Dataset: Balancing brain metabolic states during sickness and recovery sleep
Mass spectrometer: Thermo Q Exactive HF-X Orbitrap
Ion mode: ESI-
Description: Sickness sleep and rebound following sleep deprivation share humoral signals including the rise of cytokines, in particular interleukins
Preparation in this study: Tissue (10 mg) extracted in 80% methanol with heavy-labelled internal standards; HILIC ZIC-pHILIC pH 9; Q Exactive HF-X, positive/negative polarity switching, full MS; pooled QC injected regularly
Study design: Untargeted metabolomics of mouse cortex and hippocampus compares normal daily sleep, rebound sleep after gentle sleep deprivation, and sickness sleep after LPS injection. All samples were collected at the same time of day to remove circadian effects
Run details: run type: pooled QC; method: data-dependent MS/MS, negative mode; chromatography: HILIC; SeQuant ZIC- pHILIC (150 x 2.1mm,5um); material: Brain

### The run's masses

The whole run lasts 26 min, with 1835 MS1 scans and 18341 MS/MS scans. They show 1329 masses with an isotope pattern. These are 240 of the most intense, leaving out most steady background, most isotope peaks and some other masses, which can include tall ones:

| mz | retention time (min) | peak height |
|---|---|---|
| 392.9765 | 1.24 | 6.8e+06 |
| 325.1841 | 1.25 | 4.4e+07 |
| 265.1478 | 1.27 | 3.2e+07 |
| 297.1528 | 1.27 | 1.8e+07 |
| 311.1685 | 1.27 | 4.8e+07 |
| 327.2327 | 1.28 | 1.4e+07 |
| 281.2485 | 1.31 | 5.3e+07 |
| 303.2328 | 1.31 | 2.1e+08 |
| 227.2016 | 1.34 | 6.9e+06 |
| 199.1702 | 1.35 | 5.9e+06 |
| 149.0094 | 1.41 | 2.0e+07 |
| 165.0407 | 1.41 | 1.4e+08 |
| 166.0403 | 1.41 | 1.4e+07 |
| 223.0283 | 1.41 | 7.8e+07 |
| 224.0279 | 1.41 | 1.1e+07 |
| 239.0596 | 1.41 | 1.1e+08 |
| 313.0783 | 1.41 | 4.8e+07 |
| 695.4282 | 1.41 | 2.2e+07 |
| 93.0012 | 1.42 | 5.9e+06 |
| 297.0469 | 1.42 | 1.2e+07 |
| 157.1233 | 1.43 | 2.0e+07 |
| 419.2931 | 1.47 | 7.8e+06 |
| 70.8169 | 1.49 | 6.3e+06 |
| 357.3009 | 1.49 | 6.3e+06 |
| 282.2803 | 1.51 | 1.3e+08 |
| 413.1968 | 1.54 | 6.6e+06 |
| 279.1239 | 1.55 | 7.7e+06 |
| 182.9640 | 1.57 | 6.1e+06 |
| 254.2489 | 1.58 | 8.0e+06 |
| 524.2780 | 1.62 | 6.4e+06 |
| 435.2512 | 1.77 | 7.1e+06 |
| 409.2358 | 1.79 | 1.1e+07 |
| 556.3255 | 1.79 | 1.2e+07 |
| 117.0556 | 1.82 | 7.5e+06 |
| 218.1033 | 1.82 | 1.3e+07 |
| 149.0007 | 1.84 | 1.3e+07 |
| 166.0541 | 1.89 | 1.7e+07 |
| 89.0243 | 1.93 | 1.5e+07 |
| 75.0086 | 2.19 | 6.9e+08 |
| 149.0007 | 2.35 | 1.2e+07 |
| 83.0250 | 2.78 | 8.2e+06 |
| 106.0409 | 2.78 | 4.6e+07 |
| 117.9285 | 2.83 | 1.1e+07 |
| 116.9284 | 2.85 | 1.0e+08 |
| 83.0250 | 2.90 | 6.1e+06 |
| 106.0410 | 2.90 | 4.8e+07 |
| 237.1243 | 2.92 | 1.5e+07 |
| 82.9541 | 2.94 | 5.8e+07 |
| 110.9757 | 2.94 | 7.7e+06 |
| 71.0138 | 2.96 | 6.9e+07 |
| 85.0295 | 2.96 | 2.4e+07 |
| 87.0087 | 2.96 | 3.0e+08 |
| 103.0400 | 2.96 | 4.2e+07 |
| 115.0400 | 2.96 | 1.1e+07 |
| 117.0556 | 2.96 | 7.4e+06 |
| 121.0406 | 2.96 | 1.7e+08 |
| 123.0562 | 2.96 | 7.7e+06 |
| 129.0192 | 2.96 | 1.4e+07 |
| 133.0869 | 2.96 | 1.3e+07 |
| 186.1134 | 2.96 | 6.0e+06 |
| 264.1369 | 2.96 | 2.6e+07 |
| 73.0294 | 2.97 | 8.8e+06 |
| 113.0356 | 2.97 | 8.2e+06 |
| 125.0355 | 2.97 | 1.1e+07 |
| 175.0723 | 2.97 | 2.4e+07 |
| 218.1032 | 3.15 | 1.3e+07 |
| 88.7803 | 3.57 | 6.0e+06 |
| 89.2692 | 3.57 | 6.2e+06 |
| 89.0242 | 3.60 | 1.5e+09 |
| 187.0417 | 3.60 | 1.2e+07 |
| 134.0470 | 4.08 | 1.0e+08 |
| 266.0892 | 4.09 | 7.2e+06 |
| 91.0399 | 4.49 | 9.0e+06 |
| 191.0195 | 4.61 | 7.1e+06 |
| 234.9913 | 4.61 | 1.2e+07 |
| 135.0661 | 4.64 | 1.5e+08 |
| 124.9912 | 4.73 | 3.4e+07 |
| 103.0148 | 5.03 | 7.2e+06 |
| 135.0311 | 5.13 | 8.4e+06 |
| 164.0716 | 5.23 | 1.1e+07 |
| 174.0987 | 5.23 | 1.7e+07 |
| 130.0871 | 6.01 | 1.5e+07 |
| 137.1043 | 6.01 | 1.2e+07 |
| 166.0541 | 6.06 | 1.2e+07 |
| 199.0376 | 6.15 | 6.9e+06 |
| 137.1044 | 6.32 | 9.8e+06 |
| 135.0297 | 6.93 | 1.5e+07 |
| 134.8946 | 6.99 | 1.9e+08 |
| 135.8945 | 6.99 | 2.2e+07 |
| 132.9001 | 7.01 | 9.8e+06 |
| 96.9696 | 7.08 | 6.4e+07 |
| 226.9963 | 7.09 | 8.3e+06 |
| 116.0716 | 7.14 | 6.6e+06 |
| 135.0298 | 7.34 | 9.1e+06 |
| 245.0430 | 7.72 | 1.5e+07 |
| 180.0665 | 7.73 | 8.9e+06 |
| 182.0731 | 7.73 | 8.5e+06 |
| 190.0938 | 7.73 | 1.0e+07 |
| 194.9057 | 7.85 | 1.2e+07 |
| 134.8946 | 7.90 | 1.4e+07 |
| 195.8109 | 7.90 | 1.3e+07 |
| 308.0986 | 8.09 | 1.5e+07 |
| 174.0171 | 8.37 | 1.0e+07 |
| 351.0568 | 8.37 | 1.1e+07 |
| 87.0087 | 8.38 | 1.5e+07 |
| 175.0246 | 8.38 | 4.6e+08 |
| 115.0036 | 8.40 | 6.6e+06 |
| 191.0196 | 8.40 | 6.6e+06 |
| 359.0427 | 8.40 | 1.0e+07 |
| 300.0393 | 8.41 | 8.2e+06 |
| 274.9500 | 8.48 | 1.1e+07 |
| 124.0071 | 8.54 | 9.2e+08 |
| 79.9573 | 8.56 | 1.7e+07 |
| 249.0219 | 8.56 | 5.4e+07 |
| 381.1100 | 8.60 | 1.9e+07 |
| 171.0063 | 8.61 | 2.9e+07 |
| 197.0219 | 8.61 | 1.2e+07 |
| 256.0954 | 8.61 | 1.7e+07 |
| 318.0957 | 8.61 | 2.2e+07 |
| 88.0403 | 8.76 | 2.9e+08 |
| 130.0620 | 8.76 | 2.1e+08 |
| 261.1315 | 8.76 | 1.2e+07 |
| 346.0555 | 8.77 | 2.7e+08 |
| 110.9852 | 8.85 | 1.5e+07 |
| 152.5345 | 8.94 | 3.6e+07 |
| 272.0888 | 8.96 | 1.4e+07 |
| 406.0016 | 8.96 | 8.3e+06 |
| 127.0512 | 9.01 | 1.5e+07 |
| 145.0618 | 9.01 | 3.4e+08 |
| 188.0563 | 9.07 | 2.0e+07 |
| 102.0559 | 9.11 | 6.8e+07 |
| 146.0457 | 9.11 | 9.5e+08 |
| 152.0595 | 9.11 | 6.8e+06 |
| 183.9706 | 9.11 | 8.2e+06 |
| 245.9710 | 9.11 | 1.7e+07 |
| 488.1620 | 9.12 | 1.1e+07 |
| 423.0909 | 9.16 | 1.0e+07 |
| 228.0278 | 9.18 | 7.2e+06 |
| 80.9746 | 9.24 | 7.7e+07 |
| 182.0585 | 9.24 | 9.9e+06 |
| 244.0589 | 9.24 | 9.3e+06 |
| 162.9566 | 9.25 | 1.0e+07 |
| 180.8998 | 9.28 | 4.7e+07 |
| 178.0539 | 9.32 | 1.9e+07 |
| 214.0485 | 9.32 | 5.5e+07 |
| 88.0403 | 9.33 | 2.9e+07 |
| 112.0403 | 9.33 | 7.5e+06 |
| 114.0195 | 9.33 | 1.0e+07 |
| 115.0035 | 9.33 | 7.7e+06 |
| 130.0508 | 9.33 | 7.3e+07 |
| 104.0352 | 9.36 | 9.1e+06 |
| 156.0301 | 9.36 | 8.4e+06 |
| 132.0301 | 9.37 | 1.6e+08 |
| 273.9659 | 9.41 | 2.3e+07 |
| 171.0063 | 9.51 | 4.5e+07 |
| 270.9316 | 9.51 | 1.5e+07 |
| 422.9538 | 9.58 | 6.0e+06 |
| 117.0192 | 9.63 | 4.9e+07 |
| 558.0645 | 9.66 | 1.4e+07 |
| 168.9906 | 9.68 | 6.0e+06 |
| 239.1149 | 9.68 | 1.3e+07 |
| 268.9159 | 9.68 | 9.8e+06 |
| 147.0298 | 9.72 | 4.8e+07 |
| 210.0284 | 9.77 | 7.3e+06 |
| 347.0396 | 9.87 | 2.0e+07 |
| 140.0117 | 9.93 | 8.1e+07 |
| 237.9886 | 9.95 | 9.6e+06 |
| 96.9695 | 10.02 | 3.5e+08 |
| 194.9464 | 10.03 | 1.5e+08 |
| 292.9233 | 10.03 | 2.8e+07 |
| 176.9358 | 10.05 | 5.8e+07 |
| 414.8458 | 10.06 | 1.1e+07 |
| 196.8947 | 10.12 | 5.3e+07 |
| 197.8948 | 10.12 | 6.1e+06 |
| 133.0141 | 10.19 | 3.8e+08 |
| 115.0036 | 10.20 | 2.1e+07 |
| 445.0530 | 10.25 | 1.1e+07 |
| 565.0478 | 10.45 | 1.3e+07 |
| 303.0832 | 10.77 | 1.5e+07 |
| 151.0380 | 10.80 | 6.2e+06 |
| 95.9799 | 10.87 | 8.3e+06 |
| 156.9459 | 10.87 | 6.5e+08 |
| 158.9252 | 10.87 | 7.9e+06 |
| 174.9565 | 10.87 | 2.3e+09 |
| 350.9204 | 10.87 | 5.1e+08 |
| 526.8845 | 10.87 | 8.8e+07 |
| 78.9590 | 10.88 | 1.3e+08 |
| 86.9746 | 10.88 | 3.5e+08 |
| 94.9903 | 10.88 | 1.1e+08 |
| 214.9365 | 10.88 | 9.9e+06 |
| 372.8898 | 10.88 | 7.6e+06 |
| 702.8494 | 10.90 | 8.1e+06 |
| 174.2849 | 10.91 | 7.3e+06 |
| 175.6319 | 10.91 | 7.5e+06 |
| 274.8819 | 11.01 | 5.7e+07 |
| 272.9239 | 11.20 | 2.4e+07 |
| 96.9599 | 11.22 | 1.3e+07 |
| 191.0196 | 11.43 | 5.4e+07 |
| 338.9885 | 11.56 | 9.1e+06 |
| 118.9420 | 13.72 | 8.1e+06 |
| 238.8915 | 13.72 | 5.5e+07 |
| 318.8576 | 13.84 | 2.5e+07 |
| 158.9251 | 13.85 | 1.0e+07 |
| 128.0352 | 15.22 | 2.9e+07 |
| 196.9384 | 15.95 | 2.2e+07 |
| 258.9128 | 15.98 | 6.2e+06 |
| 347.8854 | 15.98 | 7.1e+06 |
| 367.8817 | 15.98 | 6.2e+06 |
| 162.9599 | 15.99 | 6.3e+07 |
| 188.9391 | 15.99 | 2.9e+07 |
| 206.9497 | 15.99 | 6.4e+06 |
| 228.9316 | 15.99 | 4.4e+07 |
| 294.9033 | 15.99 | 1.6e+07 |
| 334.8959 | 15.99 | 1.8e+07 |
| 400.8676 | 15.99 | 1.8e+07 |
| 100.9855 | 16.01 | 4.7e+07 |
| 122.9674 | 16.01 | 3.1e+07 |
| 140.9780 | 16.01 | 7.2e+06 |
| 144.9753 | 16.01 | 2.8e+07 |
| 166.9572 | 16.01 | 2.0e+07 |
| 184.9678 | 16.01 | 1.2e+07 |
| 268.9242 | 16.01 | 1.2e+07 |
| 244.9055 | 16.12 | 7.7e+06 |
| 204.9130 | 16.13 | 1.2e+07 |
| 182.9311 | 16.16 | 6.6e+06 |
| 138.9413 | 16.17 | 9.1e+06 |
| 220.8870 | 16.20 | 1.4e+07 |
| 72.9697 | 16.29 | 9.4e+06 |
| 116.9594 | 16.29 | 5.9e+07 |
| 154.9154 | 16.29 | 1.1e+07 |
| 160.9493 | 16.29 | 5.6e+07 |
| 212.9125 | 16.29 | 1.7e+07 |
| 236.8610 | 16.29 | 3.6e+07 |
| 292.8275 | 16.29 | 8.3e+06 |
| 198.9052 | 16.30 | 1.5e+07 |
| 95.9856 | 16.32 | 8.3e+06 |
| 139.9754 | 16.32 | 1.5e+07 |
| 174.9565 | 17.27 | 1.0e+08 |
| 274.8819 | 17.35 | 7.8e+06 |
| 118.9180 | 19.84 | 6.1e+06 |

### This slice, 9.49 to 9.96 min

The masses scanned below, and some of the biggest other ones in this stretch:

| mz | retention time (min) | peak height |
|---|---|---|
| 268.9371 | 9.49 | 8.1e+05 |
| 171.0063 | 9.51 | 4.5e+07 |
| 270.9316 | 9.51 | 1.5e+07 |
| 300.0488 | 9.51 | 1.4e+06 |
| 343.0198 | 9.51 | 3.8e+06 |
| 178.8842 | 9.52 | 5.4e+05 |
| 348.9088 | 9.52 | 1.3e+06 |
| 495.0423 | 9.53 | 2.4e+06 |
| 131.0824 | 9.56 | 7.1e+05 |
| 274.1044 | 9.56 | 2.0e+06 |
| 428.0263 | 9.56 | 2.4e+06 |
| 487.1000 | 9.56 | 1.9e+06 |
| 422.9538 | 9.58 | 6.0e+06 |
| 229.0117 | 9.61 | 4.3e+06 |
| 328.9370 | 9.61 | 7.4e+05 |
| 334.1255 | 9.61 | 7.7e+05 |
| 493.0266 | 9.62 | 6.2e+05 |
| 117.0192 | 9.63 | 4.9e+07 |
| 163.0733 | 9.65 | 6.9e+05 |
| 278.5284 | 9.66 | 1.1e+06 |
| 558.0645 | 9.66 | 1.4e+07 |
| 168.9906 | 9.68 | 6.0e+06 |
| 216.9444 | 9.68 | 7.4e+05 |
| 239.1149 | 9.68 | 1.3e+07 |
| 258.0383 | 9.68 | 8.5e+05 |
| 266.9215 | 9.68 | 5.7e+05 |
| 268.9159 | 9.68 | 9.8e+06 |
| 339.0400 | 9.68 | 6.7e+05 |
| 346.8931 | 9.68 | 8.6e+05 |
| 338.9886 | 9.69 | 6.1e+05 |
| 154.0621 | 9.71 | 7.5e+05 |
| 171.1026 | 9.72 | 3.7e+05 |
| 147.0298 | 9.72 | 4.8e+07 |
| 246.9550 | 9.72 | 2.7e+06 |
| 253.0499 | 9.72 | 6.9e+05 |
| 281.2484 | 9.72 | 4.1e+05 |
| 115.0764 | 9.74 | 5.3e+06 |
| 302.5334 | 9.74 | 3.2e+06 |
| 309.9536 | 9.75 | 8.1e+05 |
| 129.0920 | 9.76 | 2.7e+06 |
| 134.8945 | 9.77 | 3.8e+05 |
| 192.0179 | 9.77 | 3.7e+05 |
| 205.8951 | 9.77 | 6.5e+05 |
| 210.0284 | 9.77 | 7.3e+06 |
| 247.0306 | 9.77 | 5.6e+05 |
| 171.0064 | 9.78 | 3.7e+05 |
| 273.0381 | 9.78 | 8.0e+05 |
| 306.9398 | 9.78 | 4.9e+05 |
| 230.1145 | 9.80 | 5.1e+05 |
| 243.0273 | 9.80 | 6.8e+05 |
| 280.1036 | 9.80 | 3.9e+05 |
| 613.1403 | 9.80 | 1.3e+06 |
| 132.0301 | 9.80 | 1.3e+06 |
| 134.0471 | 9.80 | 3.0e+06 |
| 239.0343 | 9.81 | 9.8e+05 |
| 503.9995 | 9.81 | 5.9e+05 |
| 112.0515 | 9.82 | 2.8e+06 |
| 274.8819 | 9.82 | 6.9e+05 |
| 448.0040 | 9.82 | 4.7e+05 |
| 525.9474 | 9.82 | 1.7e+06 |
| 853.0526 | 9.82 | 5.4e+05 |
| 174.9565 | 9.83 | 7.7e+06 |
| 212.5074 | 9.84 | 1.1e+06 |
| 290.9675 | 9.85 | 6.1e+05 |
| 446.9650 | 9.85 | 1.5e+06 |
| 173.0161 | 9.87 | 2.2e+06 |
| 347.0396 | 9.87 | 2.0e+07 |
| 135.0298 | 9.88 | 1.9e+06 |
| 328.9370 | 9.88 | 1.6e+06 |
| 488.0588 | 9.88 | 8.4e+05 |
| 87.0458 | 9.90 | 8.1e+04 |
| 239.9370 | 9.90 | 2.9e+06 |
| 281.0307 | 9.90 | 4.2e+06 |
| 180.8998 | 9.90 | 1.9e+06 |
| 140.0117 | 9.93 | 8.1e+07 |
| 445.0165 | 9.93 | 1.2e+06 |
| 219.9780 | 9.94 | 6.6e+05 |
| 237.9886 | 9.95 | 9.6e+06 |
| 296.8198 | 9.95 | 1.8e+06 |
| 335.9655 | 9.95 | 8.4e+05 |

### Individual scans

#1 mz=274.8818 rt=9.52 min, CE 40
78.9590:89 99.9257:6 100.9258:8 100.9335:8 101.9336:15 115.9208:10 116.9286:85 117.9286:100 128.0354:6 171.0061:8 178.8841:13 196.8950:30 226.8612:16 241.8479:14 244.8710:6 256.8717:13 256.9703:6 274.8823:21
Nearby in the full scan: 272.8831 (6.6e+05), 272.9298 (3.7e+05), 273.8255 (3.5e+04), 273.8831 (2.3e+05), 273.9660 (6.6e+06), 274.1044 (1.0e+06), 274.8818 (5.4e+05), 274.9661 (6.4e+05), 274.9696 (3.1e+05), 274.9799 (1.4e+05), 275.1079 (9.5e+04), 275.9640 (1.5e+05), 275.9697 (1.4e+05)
Reads as inorganic or metal-containing ion. (p = 0.65) The spectrum may be mixed.

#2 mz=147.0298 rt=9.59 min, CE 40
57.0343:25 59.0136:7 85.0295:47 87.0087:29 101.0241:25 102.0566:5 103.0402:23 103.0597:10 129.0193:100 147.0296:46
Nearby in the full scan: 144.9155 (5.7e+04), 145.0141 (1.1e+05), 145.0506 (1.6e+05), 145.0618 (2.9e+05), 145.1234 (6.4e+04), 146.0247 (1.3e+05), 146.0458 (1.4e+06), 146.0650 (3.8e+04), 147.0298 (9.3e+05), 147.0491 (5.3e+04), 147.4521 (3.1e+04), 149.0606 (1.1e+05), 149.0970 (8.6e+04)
Ion formula C5H7O5-; adduct and structure open. (p = 1.00). Class: Fatty Acyls.
Peak assignments:
m/z 57.0343 C3H5O- (loss of C2H2O4)
m/z 59.0136 C2H3O2- (loss of C3H4O3)
m/z 85.0295 C4H5O2- (loss of CH2O3)
m/z 87.0087 C3H3O3- (loss of C2H4O2)
m/z 101.0241 C4H5O3- (loss of CH2O2)
m/z 103.0402 C4H7O3- (loss of CO2)
m/z 129.0193 C5H5O4- (loss of H2O)
m/z 147.0296 C5H7O5- precursor

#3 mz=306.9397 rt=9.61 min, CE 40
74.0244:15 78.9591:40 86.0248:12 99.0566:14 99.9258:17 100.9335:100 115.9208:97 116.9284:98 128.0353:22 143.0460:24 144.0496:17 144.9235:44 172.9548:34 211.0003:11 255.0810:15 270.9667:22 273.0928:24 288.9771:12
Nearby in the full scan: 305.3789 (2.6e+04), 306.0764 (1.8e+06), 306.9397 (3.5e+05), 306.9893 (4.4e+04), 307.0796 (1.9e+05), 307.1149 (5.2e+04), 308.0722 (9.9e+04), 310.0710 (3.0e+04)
Reads as inorganic or metal-containing ion. (p = 0.80)

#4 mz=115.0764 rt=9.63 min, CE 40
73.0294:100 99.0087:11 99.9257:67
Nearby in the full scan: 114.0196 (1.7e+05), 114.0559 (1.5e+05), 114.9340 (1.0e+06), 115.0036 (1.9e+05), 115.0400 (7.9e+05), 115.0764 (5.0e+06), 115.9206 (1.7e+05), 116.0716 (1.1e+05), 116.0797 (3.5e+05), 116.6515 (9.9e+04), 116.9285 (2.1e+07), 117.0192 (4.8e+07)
Ion formula C6H11O2-; adduct and structure open. (p = 1.00).
Peak assignments:
m/z 73.0294 C3H5O2- (loss of C3H6)

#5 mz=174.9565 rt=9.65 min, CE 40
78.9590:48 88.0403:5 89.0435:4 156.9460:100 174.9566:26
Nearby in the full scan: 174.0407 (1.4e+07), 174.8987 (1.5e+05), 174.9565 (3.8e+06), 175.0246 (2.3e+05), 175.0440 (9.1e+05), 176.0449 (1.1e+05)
Ion formula CH5O6P2-; adduct and structure open. (p = 1.00). Class: Organic phosphonic acids and derivatives. Possibly formed in the source.
Peak assignments:
m/z 78.9590 O3P- (loss of CH5O3P)
m/z 156.9460 CH3O5P2- (loss of H2O)
m/z 174.9566 CH5O6P2- precursor

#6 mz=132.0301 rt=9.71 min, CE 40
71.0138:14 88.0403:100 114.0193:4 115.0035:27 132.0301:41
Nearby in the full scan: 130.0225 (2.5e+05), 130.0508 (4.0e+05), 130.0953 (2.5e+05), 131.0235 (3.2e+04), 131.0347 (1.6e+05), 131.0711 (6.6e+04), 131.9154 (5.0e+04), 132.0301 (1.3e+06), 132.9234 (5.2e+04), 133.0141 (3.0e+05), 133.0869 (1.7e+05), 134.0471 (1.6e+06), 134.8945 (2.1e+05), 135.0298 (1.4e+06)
Ion formula C4H6NO4-; adduct and structure open. (p = 1.00). Class: Carboxylic acids and derivatives.
Peak assignments:
m/z 71.0138 C3H3O2- (loss of CH3NO2)
m/z 88.0403 C3H6NO2- (loss of CO2)
m/z 114.0193 C4H4NO3- (loss of H2O)
m/z 115.0035 C4H3O4- (loss of NH3)
m/z 132.0301 C4H6NO4- precursor

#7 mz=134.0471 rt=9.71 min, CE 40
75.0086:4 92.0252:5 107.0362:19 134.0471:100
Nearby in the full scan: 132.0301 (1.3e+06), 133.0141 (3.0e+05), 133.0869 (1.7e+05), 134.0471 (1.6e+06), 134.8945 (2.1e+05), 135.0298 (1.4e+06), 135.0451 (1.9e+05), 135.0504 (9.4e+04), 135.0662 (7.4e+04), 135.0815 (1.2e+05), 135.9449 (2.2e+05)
Ion formula C5H4N5-; adduct and structure open. (p = 1.00).
Peak assignments:
m/z 92.0252 C4H2N3- (loss of CH2N2)
m/z 107.0362 C4H3N4- (loss of HCN)
m/z 134.0471 C5H4N5- precursor

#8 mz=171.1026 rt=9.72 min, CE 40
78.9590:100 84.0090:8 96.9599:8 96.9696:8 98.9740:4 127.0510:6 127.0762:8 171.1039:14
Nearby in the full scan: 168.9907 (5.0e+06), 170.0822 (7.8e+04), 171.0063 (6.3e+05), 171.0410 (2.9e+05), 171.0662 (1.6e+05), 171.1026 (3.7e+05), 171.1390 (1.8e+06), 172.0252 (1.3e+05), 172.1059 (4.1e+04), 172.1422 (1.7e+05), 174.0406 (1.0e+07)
Low-mass fragments fit 127.0762 C7H11O2-, 127.0510 C5H7N2O2-. Formula: undetermined. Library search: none. The spectrum may be mixed.

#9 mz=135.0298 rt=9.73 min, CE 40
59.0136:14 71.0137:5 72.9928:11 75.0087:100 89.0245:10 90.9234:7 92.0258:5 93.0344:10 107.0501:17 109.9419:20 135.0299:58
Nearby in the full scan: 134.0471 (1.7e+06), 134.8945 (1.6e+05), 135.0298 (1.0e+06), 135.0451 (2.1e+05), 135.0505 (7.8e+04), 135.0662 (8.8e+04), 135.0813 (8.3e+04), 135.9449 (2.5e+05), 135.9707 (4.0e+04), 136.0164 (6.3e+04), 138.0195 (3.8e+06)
Ion formula C4H7O5-; adduct and structure open. (p = 1.00).
Peak assignments:
m/z 59.0136 C2H3O2- (loss of C2H4O3)
m/z 71.0137 C3H3O2- (loss of CH2O2 + H2O)
m/z 72.9928 C2HO3- (loss of C2H6O2)
m/z 75.0087 C2H3O3- (loss of C2H4O2)
m/z 89.0245 C3H5O3- (loss of CH2O2)
m/z 135.0299 C4H7O5- precursor

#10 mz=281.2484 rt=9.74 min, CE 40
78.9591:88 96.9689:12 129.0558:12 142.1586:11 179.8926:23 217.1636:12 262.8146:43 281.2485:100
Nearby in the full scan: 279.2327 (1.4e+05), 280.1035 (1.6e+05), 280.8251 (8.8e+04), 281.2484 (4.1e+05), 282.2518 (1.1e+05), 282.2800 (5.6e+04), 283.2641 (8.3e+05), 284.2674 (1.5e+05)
Ion formula probably C18H33O2-. Some main peaks are unassigned, so the spectrum may be mixed.

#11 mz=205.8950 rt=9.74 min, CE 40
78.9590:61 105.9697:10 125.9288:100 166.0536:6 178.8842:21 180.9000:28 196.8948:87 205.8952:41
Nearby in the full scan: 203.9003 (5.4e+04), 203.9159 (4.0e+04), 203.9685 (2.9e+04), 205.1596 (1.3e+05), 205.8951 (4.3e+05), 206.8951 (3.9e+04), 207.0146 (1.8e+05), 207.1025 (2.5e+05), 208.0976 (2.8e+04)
Reads as inorganic or metal-containing ion. (p = 0.80)

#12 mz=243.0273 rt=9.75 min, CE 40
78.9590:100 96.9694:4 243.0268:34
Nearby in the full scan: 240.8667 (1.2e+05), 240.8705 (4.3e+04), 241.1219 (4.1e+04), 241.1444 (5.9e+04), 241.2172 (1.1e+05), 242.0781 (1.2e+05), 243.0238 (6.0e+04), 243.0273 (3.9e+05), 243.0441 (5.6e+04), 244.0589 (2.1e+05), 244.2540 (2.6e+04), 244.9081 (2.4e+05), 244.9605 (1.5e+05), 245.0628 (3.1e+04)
Likely formula C6H13O8P ([M-H]-, ion C6H12O8P-). (p = 0.99).
Peak assignments:
m/z 78.9590 O3P-
m/z 96.9694 H2O4P-
m/z 243.0268 C6H12O8P- precursor

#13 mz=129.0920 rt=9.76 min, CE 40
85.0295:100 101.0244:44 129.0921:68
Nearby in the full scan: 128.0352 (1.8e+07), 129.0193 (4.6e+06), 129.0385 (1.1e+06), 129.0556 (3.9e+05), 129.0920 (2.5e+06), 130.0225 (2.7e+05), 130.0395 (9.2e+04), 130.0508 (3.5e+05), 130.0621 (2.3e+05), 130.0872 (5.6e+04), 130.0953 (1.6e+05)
Likely formula C7H14O2 ([M-H]-, ion C7H13O2-). (p = 0.77) The spectrum may be mixed.
Peak assignments:
m/z 85.0295 C4H5O2- (loss of C3H8)
m/z 129.0921 C7H13O2- precursor

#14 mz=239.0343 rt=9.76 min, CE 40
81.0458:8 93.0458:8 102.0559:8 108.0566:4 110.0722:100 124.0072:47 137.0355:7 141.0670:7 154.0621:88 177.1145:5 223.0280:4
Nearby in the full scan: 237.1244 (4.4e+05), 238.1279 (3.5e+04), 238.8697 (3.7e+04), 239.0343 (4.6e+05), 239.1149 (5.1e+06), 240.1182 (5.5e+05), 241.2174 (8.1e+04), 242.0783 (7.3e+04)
Low-mass fragments fit 141.0670 C6H9N2O2-, 102.0559 C4H8NO2-, 93.0458 C5H5N2-, 81.0458 C4H5N2-. Formula: undetermined. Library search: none. The spectrum may be mixed.

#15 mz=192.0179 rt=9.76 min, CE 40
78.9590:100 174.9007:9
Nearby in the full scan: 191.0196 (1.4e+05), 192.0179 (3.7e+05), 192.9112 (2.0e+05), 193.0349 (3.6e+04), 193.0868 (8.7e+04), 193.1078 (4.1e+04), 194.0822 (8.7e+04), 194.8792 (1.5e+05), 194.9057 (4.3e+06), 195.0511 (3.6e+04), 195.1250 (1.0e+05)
Likely formula C4H8N3O4P ([M-H]-, ion C4H7N3O4P-). (p = 0.97).
Ranked candidates for C4H8N3O4P [M-H]-:
Phosphocreatinine, CN1CC(=O)NC1=NP(=O)(O)O (21%)
other (79%)
Peak assignments:
m/z 78.9590 O3P-

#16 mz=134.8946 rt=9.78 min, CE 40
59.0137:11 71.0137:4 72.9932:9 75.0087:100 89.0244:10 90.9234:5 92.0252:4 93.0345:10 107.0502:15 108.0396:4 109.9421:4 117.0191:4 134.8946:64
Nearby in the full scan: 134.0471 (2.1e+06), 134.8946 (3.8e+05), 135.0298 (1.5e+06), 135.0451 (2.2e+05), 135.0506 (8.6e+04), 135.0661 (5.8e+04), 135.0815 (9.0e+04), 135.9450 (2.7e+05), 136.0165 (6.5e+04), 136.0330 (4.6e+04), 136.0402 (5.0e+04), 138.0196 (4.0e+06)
Formula: undetermined. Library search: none. The spectrum may be mixed.

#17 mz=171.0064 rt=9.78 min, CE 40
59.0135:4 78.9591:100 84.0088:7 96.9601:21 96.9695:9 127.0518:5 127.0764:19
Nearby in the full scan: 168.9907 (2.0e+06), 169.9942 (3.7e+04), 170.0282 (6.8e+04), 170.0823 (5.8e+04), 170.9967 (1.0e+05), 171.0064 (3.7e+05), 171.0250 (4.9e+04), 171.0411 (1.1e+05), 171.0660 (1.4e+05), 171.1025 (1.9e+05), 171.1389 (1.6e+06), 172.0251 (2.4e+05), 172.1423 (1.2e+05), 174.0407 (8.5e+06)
Likely formula C3H9O6P ([M-H]-, ion C3H8O6P-). (p = 0.92).
Ranked candidates for C3H9O6P [M-H]-:
Glycerol 3-phosphate, O=P(O)(O)OCC(O)CO (28%)
Glycerol 2-phosphate, O=P(O)(O)OC(CO)CO (23%)
other (49%)
Peak assignments:
m/z 59.0135 C2H3O2-
m/z 78.9591 O3P- (loss of C3H8O3)
m/z 96.9695 H2O4P- (loss of C3H6O2)

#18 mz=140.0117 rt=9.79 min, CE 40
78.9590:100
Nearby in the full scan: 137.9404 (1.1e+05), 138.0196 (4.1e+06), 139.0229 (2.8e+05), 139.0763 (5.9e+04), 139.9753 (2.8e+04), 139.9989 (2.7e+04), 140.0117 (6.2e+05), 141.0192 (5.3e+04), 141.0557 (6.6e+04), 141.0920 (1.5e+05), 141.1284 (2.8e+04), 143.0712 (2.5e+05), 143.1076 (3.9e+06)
Likely formula C2H8NO4P ([M-H]-, ion C2H7NO4P-). (p = 0.96).
Peak assignments:
m/z 78.9590 O3P- (loss of C2H7NO)

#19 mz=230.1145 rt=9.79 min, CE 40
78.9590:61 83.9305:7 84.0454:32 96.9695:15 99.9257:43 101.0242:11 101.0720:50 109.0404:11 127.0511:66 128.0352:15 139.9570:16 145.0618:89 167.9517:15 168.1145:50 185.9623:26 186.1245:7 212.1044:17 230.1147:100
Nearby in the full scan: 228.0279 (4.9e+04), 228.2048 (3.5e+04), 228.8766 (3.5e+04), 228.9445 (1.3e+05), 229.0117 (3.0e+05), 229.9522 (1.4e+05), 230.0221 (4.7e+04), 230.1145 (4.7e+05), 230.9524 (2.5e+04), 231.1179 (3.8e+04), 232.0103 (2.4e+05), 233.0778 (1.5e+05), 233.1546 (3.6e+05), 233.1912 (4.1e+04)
Likely formula C9H17N3O4 ([M-H]-, ion C9H16N3O4-). (p = 1.00).
Ranked candidates for C9H17N3O4 [M-H]-:
5-amino-2-(4-aminobutanoylamino)-5-oxopentanoic acid, NCCCC(=O)NC(CCC(N)=O)C(=O)O (in silico) (18%)
other (82%)
Peak assignments:
m/z 84.0454 C4H6NO-
m/z 101.0242 C4H5O3-
m/z 101.0720 C4H9N2O-
m/z 109.0404 C5H5N2O-
m/z 127.0511 C5H7N2O2-
m/z 128.0352 C5H6NO3-
m/z 145.0618 C5H9N2O3- (loss of C4H7NO)
m/z 168.1145 C8H14N3O- (loss of CH2O3)
m/z 186.1245 C8H16N3O2- (loss of CO2)
m/z 212.1044 C9H14N3O3- (loss of H2O)
m/z 230.1147 C9H16N3O4- precursor

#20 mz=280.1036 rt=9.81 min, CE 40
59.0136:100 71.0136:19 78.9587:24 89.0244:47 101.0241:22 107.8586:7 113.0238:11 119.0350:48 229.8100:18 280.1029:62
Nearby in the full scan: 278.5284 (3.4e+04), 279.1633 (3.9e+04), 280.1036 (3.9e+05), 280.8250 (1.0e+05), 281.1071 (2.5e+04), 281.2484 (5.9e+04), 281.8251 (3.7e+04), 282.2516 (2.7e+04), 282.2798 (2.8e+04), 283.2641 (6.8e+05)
Ion formula C10H18NO8-; adduct and structure open. (p = 1.00).
Peak assignments:
m/z 59.0136 C2H3O2-
m/z 71.0136 C3H3O2-
m/z 89.0244 C3H5O3-
m/z 101.0241 C4H5O3-
m/z 113.0238 C5H5O3-
m/z 119.0350 C4H7O4-
m/z 280.1029 C10H18NO8- precursor

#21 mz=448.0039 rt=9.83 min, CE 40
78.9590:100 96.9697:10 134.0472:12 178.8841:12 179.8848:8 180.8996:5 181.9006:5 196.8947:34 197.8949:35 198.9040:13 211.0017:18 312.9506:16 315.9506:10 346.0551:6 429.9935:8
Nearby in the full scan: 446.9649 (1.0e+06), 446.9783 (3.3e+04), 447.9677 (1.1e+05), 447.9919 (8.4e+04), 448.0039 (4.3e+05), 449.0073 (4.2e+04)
Reads as inorganic or metal-containing ion. (p = 0.80)

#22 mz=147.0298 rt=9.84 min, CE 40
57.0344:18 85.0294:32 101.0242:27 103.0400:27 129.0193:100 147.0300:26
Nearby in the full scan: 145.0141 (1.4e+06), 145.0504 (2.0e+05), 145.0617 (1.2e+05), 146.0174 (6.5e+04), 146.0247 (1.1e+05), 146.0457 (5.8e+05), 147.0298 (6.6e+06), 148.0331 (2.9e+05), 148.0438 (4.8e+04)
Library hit: 2-Hydroxyglutaric acid; C5H8O5; [M-H]-; O=C(O)CCC(O)C(=O)O. The isomer 3-Hydroxyglutaric acid (O=C(O)CC(O)CC(=O)O) fits about as well.
Peak assignments:
m/z 57.0344 C3H5O- (loss of C2H2O4)
m/z 85.0294 C4H5O2- (loss of CH2O3)
m/z 101.0242 C4H5O3- (loss of CH2O2)
m/z 103.0400 C4H7O3- (loss of CO2)
m/z 129.0193 C5H5O4- (loss of H2O)
m/z 147.0300 C5H7O5- precursor

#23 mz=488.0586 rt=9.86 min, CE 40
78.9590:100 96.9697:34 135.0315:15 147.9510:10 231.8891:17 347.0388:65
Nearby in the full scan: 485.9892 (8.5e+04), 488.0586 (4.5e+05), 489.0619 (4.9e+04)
Ion C12H20N5O12P2-; neutral C12H21N5O12P2, RDBE 6; structure open.
Peak assignments:
m/z 78.9590 O3P-
m/z 96.9697 H2O4P-
m/z 135.0315 C5H3N4O-
m/z 347.0388 C10H12N4O8P-

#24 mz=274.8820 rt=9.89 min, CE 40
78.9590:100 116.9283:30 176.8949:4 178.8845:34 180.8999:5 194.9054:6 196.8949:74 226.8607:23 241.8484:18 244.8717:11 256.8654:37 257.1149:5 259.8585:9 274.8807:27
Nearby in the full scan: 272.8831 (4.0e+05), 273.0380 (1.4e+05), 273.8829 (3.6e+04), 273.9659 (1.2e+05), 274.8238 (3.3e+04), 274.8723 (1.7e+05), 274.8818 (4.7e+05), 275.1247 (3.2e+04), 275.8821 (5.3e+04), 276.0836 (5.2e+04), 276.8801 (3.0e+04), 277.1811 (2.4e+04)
Reads as inorganic or metal-containing ion. (p = 0.80)

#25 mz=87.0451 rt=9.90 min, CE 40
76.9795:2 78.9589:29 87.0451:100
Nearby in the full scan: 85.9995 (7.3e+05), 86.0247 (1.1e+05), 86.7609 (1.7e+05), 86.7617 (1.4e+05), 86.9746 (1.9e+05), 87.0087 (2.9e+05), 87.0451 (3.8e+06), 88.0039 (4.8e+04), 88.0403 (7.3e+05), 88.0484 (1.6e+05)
Ion formula probably C4H7O2-.

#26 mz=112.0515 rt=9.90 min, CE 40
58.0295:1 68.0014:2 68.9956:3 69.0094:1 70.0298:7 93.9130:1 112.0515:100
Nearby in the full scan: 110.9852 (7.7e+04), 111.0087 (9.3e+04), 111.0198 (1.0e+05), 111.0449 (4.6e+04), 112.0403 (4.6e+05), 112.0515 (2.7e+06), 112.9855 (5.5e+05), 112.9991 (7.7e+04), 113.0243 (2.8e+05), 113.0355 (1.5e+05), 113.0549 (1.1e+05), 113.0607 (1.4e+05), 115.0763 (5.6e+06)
[M-H]- of C4H7N3O; best candidate, uncertain: Creatinine, CN1CC(=O)NC1=N. (p = 0.63).
Ranked candidates for C4H7N3O [M-H]-:
Creatinine, CN1CC(=O)NC1=N (63%)
other (37%)
Peak assignments:
m/z 58.0295 C2H4NO- (loss of C2H2N2)
m/z 68.0014 C2N2O-•
m/z 69.0094 C2HN2O- (loss of C2H5N)
m/z 70.0298 C3H4NO- (loss of CH2N2)
m/z 112.0515 C4H6N3O- precursor

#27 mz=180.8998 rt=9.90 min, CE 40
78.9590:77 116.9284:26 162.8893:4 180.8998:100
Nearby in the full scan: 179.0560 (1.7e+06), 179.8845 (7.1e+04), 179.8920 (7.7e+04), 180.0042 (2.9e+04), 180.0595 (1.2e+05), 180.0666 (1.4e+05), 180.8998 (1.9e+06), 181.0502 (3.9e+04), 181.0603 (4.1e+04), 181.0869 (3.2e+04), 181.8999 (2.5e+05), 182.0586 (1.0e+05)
Reads as inorganic or metal-containing ion. (p = 0.80)

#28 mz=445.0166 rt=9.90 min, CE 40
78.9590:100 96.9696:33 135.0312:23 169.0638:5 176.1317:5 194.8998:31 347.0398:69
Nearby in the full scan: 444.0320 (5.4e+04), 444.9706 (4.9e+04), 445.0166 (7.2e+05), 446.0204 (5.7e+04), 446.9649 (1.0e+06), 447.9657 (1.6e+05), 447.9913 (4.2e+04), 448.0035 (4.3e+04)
Ion formula C10H15N4O12P2-; adduct and structure open. (p = 0.98). Class: Purine nucleotides.
Peak assignments:
m/z 78.9590 O3P-
m/z 96.9696 H2O4P-
m/z 135.0312 C5H3N4O-
m/z 347.0398 C10H12N4O8P- (loss of H3PO4)

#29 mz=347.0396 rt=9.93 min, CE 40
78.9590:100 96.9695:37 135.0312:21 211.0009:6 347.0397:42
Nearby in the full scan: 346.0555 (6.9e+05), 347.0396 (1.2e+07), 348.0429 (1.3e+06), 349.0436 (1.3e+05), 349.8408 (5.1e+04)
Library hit: Inosine-5'-monophosphate; C10H13N4O8P; [M-H]-; n1c[nH]c2c(ncn2C2OC(COP(=O)(O)O)C(O)C2O)c1=O. (Nucleosides, nucleotides, and analogues / Purine nucleotides).
Peak assignments:
m/z 78.9590 O3P- metaphosphate
m/z 96.9695 H2O4P- dihydrogen phosphate
m/z 135.0312 C5H3N4O-
m/z 211.0009 C5H8O7P-
m/z 347.0397 C10H12N4O8P- precursor

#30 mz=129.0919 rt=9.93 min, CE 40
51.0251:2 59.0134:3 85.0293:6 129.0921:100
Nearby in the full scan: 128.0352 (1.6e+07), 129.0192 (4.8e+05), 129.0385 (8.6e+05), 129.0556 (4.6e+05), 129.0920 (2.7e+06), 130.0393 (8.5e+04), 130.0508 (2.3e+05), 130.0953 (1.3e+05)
Likely formula C7H14O2 ([M-H]-, ion C7H13O2-). (p = 0.86).
Peak assignments:
m/z 59.0134 C2H3O2- (loss of C5H10)
m/z 85.0293 C4H5O2- (loss of C3H8)
m/z 129.0921 C7H13O2- precursor

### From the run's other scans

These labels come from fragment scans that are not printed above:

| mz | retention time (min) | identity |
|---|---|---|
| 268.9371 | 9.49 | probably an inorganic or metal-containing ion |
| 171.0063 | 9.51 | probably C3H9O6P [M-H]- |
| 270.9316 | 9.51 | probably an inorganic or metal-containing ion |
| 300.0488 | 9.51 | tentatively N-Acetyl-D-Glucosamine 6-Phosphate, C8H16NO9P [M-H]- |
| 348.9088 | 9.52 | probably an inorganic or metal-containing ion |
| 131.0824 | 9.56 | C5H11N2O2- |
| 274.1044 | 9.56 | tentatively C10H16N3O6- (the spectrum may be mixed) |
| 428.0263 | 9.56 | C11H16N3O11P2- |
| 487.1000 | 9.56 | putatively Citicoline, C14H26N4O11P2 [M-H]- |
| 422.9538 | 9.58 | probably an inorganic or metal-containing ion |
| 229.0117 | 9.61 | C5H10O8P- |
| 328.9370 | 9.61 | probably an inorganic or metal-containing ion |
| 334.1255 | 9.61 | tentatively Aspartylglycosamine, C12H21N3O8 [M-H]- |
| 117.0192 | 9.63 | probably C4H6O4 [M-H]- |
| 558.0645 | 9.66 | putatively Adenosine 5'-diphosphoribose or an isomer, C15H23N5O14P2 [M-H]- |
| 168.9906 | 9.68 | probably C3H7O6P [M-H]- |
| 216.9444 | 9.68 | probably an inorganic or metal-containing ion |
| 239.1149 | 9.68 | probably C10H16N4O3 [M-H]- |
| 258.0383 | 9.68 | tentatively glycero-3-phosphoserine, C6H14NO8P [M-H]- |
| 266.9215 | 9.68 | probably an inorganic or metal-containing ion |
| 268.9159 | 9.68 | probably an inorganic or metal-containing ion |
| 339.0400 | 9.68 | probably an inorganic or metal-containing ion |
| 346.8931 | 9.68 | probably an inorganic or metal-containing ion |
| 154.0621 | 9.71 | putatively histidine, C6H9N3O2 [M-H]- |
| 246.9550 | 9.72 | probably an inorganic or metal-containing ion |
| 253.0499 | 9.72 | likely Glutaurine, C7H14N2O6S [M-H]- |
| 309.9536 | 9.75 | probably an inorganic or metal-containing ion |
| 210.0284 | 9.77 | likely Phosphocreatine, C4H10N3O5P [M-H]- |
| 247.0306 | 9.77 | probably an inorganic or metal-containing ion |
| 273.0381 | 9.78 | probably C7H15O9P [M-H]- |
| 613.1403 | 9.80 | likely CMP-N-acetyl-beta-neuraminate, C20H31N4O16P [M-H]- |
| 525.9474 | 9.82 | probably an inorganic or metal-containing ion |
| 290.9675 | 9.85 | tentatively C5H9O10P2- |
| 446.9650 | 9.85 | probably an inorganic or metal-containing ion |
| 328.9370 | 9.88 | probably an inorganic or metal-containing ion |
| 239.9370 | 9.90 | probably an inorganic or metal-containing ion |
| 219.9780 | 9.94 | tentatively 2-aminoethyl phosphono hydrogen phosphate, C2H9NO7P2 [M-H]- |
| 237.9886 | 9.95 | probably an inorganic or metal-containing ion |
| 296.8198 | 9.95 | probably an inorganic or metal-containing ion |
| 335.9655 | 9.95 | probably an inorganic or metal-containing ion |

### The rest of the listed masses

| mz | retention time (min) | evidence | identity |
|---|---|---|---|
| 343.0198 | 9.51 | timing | probably [2M-H]- of the molecule that gives 171.0063 (C3H9O6P) |
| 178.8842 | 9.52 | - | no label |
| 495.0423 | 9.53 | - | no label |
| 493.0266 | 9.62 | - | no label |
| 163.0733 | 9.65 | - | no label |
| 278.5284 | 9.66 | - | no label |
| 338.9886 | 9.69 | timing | probably [2M-H]- of the molecule that gives 168.9906 (C3H7O6P) |
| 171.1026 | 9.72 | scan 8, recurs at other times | no label (perhaps background, or a peak's tail) |
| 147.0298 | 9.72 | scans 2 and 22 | putatively 2-Hydroxyglutaric acid or an isomer, C5H8O5 [M-H]- |
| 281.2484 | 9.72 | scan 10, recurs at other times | tentatively C18H33O2- (the spectrum may be mixed) (perhaps background, or a peak's tail) |
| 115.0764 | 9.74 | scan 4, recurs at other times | C6H11O2- (perhaps background, or a peak's tail) |
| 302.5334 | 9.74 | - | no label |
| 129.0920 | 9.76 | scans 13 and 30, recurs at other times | probably C7H14O2 [M-H]- (the spectrum may be mixed) (perhaps background, or a peak's tail) |
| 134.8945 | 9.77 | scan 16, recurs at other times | no label (perhaps background, or a peak's tail) |
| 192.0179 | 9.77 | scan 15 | probably C4H8N3O4P [M-H]- |
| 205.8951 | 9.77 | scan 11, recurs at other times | probably an inorganic or metal-containing ion (perhaps background, or a peak's tail) |
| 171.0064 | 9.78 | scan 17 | probably C3H9O6P [M-H]- |
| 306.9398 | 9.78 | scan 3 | probably an inorganic or metal-containing ion |
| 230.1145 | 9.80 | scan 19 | probably C9H17N3O4 [M-H]- |
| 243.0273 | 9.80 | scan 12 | probably C6H13O8P [M-H]- |
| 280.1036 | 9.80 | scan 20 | C10H18NO8- |
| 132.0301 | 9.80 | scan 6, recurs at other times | C4H6NO4- (perhaps background, or a peak's tail) |
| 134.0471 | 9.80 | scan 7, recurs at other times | C5H4N5- (perhaps background, or a peak's tail) |
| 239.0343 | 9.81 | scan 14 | no label |
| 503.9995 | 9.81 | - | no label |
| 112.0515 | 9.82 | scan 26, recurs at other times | tentatively Creatinine, C4H7N3O [M-H]- (perhaps background, or a peak's tail) |
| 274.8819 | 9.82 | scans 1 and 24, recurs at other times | probably an inorganic or metal-containing ion (perhaps background, or a peak's tail) |
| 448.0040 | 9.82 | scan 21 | probably an inorganic or metal-containing ion |
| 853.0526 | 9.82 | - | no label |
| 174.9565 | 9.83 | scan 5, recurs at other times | CH5O6P2- (perhaps background, or a peak's tail) |
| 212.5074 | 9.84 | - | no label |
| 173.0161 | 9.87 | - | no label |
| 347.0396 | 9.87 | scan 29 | putatively Inosine-5'-monophosphate, C10H13N4O8P [M-H]- |
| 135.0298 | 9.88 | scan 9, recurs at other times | C4H7O5- (perhaps background, or a peak's tail) |
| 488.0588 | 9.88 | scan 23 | C12H20N5O12P2- |
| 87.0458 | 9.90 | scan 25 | tentatively C4H7O2- |
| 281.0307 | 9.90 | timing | probably [2M-H]- of the molecule that gives 140.0117 (C2H8NO4P) |
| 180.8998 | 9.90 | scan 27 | probably an inorganic or metal-containing ion |
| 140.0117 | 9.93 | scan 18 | probably C2H8NO4P [M-H]- |
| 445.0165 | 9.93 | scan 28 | C10H15N4O12P2- |

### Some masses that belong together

- At 9.51 min, 2 masses probably come from one molecule, C3H9O6P: 171.0063 [M-H]- and 343.0198 [2M-H]-.
- At 9.68 min, 2 masses probably come from one molecule, C3H7O6P: 168.9906 [M-H]- and 338.9886 [2M-H]-.
- At 9.93 min, 2 masses probably come from one molecule, C2H8NO4P: 140.0117 [M-H]- and 281.0307 [2M-H]-.